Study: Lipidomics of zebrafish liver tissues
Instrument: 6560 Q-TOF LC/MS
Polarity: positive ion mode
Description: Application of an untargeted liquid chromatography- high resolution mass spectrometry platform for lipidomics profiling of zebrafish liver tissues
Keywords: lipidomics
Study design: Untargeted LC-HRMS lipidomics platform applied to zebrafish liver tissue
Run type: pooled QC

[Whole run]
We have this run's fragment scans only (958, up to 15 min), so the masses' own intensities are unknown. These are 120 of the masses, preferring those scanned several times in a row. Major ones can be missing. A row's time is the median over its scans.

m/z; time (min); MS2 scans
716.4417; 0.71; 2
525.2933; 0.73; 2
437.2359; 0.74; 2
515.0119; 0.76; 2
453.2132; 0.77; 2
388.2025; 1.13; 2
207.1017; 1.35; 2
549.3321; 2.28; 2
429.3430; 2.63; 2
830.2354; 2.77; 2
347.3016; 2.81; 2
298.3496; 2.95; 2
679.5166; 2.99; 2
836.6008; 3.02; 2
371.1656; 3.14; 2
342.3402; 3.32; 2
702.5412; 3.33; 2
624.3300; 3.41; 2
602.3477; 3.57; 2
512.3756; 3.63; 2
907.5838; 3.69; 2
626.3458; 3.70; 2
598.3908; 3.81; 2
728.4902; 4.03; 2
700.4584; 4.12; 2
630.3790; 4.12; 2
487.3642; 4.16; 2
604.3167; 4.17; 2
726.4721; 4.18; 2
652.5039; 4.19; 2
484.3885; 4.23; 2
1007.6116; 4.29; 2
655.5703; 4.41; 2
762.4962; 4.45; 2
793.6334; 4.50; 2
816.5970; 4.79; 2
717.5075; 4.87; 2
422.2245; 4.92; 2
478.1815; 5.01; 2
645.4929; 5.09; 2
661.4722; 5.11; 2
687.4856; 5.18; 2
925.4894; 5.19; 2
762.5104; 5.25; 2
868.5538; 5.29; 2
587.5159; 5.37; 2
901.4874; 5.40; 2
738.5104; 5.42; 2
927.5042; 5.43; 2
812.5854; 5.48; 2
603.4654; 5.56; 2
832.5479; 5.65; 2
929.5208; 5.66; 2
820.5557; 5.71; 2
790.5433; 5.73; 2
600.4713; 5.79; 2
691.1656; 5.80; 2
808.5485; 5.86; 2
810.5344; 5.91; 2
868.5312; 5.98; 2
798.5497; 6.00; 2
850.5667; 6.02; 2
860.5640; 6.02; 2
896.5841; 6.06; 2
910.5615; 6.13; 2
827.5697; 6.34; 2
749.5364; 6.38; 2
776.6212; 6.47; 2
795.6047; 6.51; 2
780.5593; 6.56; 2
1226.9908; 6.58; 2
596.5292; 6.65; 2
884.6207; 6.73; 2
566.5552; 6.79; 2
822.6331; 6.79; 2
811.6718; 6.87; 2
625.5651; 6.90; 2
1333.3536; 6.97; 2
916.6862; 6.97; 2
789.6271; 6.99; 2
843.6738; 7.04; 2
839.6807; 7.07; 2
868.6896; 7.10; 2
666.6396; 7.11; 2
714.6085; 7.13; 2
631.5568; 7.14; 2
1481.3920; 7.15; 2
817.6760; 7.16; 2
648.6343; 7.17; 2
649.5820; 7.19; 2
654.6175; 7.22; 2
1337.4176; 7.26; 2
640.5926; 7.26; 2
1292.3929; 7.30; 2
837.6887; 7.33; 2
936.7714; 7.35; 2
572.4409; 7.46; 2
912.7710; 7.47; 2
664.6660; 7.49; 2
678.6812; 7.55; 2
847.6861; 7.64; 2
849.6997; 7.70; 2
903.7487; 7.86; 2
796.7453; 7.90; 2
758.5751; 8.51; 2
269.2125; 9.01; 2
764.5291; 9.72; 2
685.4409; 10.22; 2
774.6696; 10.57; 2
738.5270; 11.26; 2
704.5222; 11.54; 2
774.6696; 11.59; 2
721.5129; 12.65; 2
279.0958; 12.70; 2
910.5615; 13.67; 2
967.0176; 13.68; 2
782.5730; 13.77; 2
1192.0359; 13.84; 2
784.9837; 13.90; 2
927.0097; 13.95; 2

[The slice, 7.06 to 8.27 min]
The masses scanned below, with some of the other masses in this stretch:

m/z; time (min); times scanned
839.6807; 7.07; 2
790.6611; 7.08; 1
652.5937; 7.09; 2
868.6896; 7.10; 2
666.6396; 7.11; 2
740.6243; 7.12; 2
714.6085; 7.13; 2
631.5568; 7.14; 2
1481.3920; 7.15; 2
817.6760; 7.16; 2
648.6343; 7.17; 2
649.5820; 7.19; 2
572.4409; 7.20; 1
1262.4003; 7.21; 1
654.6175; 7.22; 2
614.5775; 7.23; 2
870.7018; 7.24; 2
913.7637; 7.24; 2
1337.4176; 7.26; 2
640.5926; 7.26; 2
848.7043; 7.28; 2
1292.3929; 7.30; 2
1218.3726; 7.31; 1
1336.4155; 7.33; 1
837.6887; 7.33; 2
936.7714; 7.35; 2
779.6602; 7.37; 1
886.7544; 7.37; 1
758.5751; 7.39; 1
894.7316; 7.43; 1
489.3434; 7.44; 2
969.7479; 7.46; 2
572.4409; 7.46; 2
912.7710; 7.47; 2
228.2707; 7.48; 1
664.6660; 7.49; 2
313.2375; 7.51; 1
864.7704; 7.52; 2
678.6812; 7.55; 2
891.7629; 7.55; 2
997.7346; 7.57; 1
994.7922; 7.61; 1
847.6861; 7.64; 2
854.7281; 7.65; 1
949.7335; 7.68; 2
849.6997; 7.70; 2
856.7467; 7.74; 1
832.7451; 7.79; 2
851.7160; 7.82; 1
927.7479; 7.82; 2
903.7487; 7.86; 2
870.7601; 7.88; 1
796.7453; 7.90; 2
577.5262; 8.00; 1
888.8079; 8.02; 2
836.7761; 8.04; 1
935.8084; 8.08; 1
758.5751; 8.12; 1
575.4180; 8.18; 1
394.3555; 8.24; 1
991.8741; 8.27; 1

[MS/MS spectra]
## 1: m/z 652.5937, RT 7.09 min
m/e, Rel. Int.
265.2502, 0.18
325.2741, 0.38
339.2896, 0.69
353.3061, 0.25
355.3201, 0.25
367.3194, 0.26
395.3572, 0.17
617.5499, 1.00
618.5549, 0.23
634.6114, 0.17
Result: Lipid: DG 37:2 (C40H74O5, [M+NH4]+).
Annotated peaks:
  325.2741 C20H37O3+
  339.2896 C21H39O3+
  353.3061 C22H41O3+
  355.3201 C22H43O3+
  367.3194 C23H43O3+
  617.5499 C40H73O4+ loss of H2O + NH3

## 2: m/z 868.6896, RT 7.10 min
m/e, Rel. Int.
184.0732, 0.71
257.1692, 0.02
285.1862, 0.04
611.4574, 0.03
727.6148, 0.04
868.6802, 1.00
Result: phosphatidylcholine; PC 42:3; C50H94NO8P; [M+H]+.
Annotated peaks:
  184.0732 C5H15NO4P+
  285.1862 C19H25O2+
  727.6148 C47H84O3P+
  868.6802 C50H95NO8P+ precursor

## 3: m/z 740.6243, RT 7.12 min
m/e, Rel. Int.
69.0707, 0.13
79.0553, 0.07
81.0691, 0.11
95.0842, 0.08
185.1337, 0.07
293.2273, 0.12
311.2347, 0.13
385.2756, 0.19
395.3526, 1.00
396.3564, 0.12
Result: Level 3: DG 22:1_22:6 | C47H78O5 | [M+NH4]+.
Annotated peaks:
  69.0707 C5H9+
  81.0691 C6H9+
  293.2273 C22H29+
  311.2347 C22H31O+
  395.3526 C25H47O3+

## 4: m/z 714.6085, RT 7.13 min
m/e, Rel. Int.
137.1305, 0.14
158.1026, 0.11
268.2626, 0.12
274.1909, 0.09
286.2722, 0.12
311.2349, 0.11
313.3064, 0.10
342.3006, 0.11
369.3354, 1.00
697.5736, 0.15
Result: Ion formula probably C45H80NO5+.
Annotated peaks:
  268.2626 C17H34NO+
  286.2722 C17H36NO2+
  311.2349 C22H31O+
  342.3006 C20H40NO3+
  369.3354 C23H45O3+
  697.5736 C45H77O5+ loss of NH3

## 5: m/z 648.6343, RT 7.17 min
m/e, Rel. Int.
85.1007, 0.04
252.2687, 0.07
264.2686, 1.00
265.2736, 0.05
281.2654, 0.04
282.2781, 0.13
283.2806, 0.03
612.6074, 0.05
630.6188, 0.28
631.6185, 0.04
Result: Cer 18:1;O2/24:1, C42H81NO3, [M+H]+; ceramide by its class-specific fragments.
Annotated peaks:
  85.1007 C6H13+
  252.2687 C17H34N+
  264.2686 C18H34N+
  282.2781 C18H36NO+
  612.6074 C42H78NO+ loss of 2 H2O
  630.6188 C42H80NO2+ loss of H2O

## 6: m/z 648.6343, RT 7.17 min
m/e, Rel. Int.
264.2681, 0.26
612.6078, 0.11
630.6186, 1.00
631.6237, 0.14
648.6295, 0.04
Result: A weak lead: Cer 42:2;O2, C42H81NO3, [M+H]+.
Annotated peaks:
  264.2681 C18H34N+
  612.6078 C42H78NO+ loss of 2 H2O
  630.6186 C42H80NO2+ loss of H2O
  648.6295 C42H82NO3+ precursor

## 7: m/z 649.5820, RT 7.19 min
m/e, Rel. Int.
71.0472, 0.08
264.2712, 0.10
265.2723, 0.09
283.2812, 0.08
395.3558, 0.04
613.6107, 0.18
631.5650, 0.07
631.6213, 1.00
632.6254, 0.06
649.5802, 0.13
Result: Ion formula probably C41H77O5+. This ion alone may not settle the call. Some main peaks are unassigned, so the spectrum may be mixed.

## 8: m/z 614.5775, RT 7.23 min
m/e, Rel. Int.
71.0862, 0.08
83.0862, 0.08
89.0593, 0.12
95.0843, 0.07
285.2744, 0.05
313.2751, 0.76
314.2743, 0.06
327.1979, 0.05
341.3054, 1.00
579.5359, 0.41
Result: Fragments are those of a diacylglycerol. Mass fits DG 16:0_18:0, C37H72O5, as [M+NH4]+.
Annotated peaks:
  71.0862 C5H11+
  83.0862 C6H11+
  95.0843 C7H11+
  313.2751 C19H37O3+
  341.3054 C21H41O3+
  579.5359 C37H71O4+ loss of H2O + NH3

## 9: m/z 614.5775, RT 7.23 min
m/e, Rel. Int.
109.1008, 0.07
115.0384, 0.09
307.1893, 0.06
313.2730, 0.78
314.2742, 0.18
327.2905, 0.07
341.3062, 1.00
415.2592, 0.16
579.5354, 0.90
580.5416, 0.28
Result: Lipid: DG 16:0_18:0 (C37H72O5, [M+NH4]+). The spectrum gives chain length, not branching or attachment site.
Annotated peaks:
  109.1008 C8H13+
  115.0384 C5H7O3+
  313.2730 C19H37O3+
  327.2905 C20H39O3+
  341.3062 C21H41O3+
  579.5354 C37H71O4+ loss of H2O + NH3

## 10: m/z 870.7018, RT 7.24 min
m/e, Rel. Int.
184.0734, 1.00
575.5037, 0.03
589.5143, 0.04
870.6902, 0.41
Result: Level 3: PC 42:2 | C50H96NO8P | [M+H]+.
Annotated peaks:
  184.0734 C5H15NO4P+
  870.6902 C50H97NO8P+ precursor

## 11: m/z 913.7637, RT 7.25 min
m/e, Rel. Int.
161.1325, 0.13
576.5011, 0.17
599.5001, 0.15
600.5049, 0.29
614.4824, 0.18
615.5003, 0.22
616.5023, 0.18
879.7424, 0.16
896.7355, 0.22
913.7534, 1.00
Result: By mass alone: 161.1325 C12H17+. Formula: undetermined. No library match.

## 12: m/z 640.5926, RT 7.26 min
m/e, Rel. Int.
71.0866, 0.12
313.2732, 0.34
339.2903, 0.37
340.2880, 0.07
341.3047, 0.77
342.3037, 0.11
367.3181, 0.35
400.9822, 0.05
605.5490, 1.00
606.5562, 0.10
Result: Lipid: DG 36:1 (C39H74O5, [M+NH4]+).
Annotated peaks:
  313.2732 C19H37O3+
  339.2903 C21H39O3+
  341.3047 C21H41O3+
  367.3181 C23H43O3+
  605.5490 C39H73O4+ loss of H2O + NH3

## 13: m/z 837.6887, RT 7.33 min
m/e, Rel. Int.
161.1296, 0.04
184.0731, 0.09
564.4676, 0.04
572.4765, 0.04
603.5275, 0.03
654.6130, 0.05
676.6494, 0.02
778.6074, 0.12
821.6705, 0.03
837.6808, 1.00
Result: A weak lead: SM 42:1;O2, C47H95N2O6P, [M+Na]+.
Annotated peaks:
  778.6074 C44H86NNaO6P+ loss of C3H9N
  837.6808 C47H95N2NaO6P+ precursor

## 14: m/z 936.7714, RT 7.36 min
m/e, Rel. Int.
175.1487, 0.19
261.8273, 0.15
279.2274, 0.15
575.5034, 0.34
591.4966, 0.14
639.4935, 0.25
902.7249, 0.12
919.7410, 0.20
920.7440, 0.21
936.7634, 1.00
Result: Ion formula probably C59H102NO7+. A better scan would help confirm this.
Annotated peaks:
  175.1487 C13H19+
  575.5034 C37H67O4+
  591.4966 C37H67O5+
  639.4935 C41H67O5+
  902.7249 C58H96NO6+
  919.7410 C59H99O7+ loss of NH3
  920.7440 C59H100O7+•
  936.7634 C59H102NO7+ precursor

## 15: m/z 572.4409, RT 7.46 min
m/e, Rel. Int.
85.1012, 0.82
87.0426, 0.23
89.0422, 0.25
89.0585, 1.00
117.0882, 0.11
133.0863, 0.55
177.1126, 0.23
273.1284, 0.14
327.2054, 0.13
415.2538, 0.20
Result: Ion formula C28H62NO10+; adduct and structure open. A better scan would help confirm this.

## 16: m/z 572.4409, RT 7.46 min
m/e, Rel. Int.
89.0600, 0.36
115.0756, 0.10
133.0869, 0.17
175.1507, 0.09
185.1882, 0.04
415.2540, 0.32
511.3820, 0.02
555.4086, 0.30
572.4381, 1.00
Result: Tentatively CCCCCCCCCCOCCOCCOCCOCCOCCOCCOCCOCCOCCO or a related isomer (C28H58O10, [M+NH4]+). Likely class: Organooxygen compounds.
Structure candidates for C28H58O10 [M+NH4]+, most likely first:
  CCCCCCCCCCOCCOCCOCCOCCOCCOCCOCCOCCOCCO 34%
  CC(C)CCCCCCCOCCOCCOCCOCCOCCOCCOCCOCCOCCO 5%
  not listed 61%
Annotated peaks:
  89.0600 C4H9O2+
  115.0756 C6H11O2+
  415.2540 C18H39O10+ loss of C10H23N
  511.3820 C26H55O9+ loss of C2H7NO
  555.4086 C28H59O10+ loss of NH3
  572.4381 C28H62NO10+ precursor

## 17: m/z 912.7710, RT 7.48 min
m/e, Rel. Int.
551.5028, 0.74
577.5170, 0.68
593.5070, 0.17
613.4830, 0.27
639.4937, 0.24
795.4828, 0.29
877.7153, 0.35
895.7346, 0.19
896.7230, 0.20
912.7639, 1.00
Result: Ion formula probably C57H102NO7+. A better scan would help confirm this.
Annotated peaks:
  551.5028 C35H67O4+
  577.5170 C37H69O4+
  613.4830 C39H65O5+
  639.4937 C41H67O5+
  895.7346 C57H99O7+ loss of NH3
  912.7639 C57H102NO7+ precursor

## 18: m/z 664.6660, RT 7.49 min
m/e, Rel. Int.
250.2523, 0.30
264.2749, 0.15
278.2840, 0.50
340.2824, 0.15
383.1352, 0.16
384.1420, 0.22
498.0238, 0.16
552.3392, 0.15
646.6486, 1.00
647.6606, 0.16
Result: Ion C43H86NO3+, likely [M+H]+ of C43H85NO3; structure open.
Annotated peaks:
  250.2523 C17H32N+
  278.2840 C19H36N+
  340.2824 C20H38NO3+
  646.6486 C43H84NO2+ loss of H2O

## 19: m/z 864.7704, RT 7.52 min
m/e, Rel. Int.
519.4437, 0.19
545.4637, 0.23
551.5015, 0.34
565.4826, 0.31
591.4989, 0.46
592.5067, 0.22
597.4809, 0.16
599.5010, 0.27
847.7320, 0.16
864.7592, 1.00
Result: Ion formula probably C53H102NO7+.
Annotated peaks:
  519.4437 C33H59O4+
  551.5015 C35H67O4+
  565.4826 C35H65O5+
  591.4989 C37H67O5+
  592.5067 C37H68O5+•
  847.7320 C53H99O7+ loss of NH3
  864.7592 C53H102NO7+ precursor

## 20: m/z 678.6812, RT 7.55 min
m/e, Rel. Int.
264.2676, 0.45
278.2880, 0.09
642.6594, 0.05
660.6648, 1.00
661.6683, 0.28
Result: Ion C44H88NO3+, likely [M+H]+ of C44H87NO3; structure open. Likely class: Sphingolipids.
Annotated peaks:
  264.2676 C18H34N+
  660.6648 C44H86NO2+ loss of H2O

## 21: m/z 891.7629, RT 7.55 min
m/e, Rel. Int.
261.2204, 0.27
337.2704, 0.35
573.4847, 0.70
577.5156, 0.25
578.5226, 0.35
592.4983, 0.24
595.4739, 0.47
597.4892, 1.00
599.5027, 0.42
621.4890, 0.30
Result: Formula: undetermined. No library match.

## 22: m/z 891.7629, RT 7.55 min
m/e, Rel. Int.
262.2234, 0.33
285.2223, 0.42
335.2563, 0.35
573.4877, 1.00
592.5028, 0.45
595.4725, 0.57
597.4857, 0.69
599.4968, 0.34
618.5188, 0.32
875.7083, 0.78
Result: Formula: undetermined. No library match.

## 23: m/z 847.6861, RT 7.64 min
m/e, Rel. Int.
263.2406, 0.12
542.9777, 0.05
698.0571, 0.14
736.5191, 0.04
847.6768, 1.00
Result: Ion formula C53H92NaO6+; adduct and structure open. This ion alone may not settle the call.

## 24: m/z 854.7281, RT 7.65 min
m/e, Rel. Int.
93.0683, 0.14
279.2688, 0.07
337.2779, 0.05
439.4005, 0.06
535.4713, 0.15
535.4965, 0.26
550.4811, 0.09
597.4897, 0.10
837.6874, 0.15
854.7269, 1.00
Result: Ion formula probably C54H96NO6+. Likely class: Glycerolipids.
Annotated peaks:
  279.2688 C19H35O+
  337.2779 C24H35N+•
  535.4713 C34H63O4+
  550.4811 C34H64NO4+
  597.4897 C39H65O4+
  854.7269 C54H96NO6+ precursor

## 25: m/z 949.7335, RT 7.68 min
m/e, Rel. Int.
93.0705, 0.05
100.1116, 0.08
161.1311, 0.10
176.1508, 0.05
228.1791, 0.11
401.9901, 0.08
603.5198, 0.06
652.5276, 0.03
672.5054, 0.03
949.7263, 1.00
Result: Ion formula probably C61H98NaO6+. This ion alone may not settle the call.

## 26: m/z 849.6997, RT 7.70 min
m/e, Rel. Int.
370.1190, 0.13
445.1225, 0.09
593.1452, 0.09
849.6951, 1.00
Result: Ion formula probably C55H93O6+. A better scan would help confirm this.

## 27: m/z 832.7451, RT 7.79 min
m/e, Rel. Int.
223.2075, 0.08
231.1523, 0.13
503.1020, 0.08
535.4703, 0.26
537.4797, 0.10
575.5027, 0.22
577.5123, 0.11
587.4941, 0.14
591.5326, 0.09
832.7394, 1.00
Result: Ion formula C52H98NO6+; adduct and structure open. A better scan would help confirm this.
Annotated peaks:
  535.4703 C34H63O4+
  575.5027 C37H67O4+
  587.4941 C37H65NO4+•
  591.5326 C38H71O4+
  832.7394 C52H98NO6+ precursor

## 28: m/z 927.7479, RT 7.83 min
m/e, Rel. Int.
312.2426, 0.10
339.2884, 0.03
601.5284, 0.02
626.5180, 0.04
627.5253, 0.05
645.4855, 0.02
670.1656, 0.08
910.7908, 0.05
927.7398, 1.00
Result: Ion formula probably C61H99O6+. A better scan would help confirm this.

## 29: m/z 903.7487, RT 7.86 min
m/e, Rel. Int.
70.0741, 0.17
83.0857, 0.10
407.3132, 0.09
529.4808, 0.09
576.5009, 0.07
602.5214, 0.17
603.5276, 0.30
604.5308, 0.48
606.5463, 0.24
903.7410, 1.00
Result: By mass alone: 83.0857 C6H11+. Formula: undetermined. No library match.

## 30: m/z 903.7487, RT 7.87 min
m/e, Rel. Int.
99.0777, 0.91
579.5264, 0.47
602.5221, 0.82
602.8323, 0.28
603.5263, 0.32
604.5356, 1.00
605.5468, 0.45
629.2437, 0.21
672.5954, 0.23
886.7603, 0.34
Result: Ion formula probably C57H100NaO6+. This spectrum alone may not be enough to confirm it.

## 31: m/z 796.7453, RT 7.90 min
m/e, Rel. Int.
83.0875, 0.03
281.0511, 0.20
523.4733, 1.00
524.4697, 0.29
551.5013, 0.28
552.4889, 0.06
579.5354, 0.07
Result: Ion formula C49H98NO6+; adduct and structure open.
Annotated peaks:
  523.4733 C33H63O4+
  524.4697 C32H62NO4+
  551.5013 C35H67O4+
  579.5354 C37H71O4+

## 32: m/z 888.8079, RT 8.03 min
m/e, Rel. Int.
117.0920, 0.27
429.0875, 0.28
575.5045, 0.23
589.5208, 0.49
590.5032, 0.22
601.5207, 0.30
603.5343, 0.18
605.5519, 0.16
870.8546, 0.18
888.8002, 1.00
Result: [M+NH4]+ of TG 53:3, C56H102O6 (rule-based lipid annotation).
Annotated peaks:
  575.5045 C37H67O4+
  589.5208 C38H69O4+
  601.5207 C39H69O4+
  603.5343 C39H71O4+
  605.5519 C39H73O4+
  888.8002 C56H106NO6+ precursor

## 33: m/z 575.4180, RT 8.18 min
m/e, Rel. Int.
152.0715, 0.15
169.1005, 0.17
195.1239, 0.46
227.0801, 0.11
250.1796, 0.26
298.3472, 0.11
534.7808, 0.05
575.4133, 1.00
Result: Ion formula C29H60NaO9+; adduct and structure open. This ion alone may not settle the call.

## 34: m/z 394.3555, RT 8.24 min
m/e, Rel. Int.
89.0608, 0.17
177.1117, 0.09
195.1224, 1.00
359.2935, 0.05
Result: Ion formula probably C21H48NO5+.
Structure candidates for C21H44O5 [M+NH4]+, most likely first:
  2-[2-[2-(2-tridecoxyethoxy)ethoxy]ethoxy]ethanol, CCCCCCCCCCCCCOCCOCCOCCOCCO 26%
  2-[2-[2-[2-(11-methyldodecoxy)ethoxy]ethoxy]ethoxy]ethanol, CC(C)CCCCCCCCCCOCCOCCOCCOCCO 4%
  2-[2-[2-(2-tridecan-6-yloxyethoxy)ethoxy]ethoxy]ethanol, CCCCCCCC(CCCCC)OCCOCCOCCOCCO 4%
  2-[2-[2-(2-tridecan-7-yloxyethoxy)ethoxy]ethoxy]ethanol, CCCCCCC(CCCCCC)OCCOCCOCCOCCO 3%
  not listed 63%
Annotated peaks:
  195.1224 C8H19O5+ loss of C13H29N

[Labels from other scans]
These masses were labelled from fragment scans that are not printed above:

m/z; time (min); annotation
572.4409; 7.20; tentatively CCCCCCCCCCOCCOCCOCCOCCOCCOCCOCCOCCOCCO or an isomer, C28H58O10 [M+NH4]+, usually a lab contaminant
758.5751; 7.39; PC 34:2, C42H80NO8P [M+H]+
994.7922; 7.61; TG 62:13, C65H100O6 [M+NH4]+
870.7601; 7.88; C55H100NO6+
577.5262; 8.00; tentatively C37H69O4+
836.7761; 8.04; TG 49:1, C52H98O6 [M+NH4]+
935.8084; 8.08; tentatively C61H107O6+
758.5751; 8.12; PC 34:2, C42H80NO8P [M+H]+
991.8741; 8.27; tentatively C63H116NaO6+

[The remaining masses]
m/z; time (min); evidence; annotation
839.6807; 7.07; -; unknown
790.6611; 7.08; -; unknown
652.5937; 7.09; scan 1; DG 37:2, C40H74O5 [M+NH4]+
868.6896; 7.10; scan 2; PC 42:3, C50H94NO8P [M+H]+
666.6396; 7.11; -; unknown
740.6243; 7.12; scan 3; DG 22:1_22:6, C47H78O5 [M+NH4]+
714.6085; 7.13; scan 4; tentatively C45H80NO5+
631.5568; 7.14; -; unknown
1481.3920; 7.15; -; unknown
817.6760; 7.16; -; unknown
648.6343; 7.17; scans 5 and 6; Cer 18:1;O2/24:1, C42H81NO3 [M+H]+
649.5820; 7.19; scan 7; tentatively C41H77O5+ (the spectrum may be mixed)
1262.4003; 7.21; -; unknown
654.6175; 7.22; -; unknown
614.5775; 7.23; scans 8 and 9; DG 16:0_18:0, C37H72O5 [M+NH4]+
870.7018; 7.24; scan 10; PC 42:2, C50H96NO8P [M+H]+
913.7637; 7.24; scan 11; unknown
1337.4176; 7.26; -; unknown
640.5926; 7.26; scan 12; DG 36:1, C39H74O5 [M+NH4]+
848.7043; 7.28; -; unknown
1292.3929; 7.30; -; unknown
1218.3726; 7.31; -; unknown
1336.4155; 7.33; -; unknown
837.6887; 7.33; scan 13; tentatively SM 42:1;O2, C47H95N2O6P [M+Na]+
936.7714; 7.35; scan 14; tentatively C59H102NO7+
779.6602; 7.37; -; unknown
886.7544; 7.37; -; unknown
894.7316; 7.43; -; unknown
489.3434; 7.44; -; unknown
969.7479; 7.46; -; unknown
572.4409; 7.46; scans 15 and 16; tentatively CCCCCCCCCCOCCOCCOCCOCCOCCOCCOCCOCCOCCO or an isomer, C28H58O10 [M+NH4]+, usually a lab contaminant
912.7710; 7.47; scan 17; tentatively C57H102NO7+
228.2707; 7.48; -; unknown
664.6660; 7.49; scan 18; probably C43H85NO3 [M+H]+
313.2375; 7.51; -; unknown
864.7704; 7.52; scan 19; tentatively C53H102NO7+
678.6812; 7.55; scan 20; probably C44H87NO3 [M+H]+
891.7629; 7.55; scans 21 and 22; unknown
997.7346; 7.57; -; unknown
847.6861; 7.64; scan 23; probably C53H92NaO6+
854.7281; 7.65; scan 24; tentatively C54H96NO6+
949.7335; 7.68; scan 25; tentatively C61H98NaO6+
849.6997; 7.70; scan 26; tentatively C55H93O6+
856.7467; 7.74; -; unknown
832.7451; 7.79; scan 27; probably C52H98NO6+
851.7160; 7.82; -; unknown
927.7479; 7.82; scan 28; tentatively C61H99O6+
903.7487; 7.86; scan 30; tentatively C57H100NaO6+
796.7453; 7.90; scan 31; C49H98NO6+
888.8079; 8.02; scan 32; TG 53:3, C56H102O6 [M+NH4]+
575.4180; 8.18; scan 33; probably C29H60NaO9+
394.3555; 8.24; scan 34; tentatively C21H48NO5+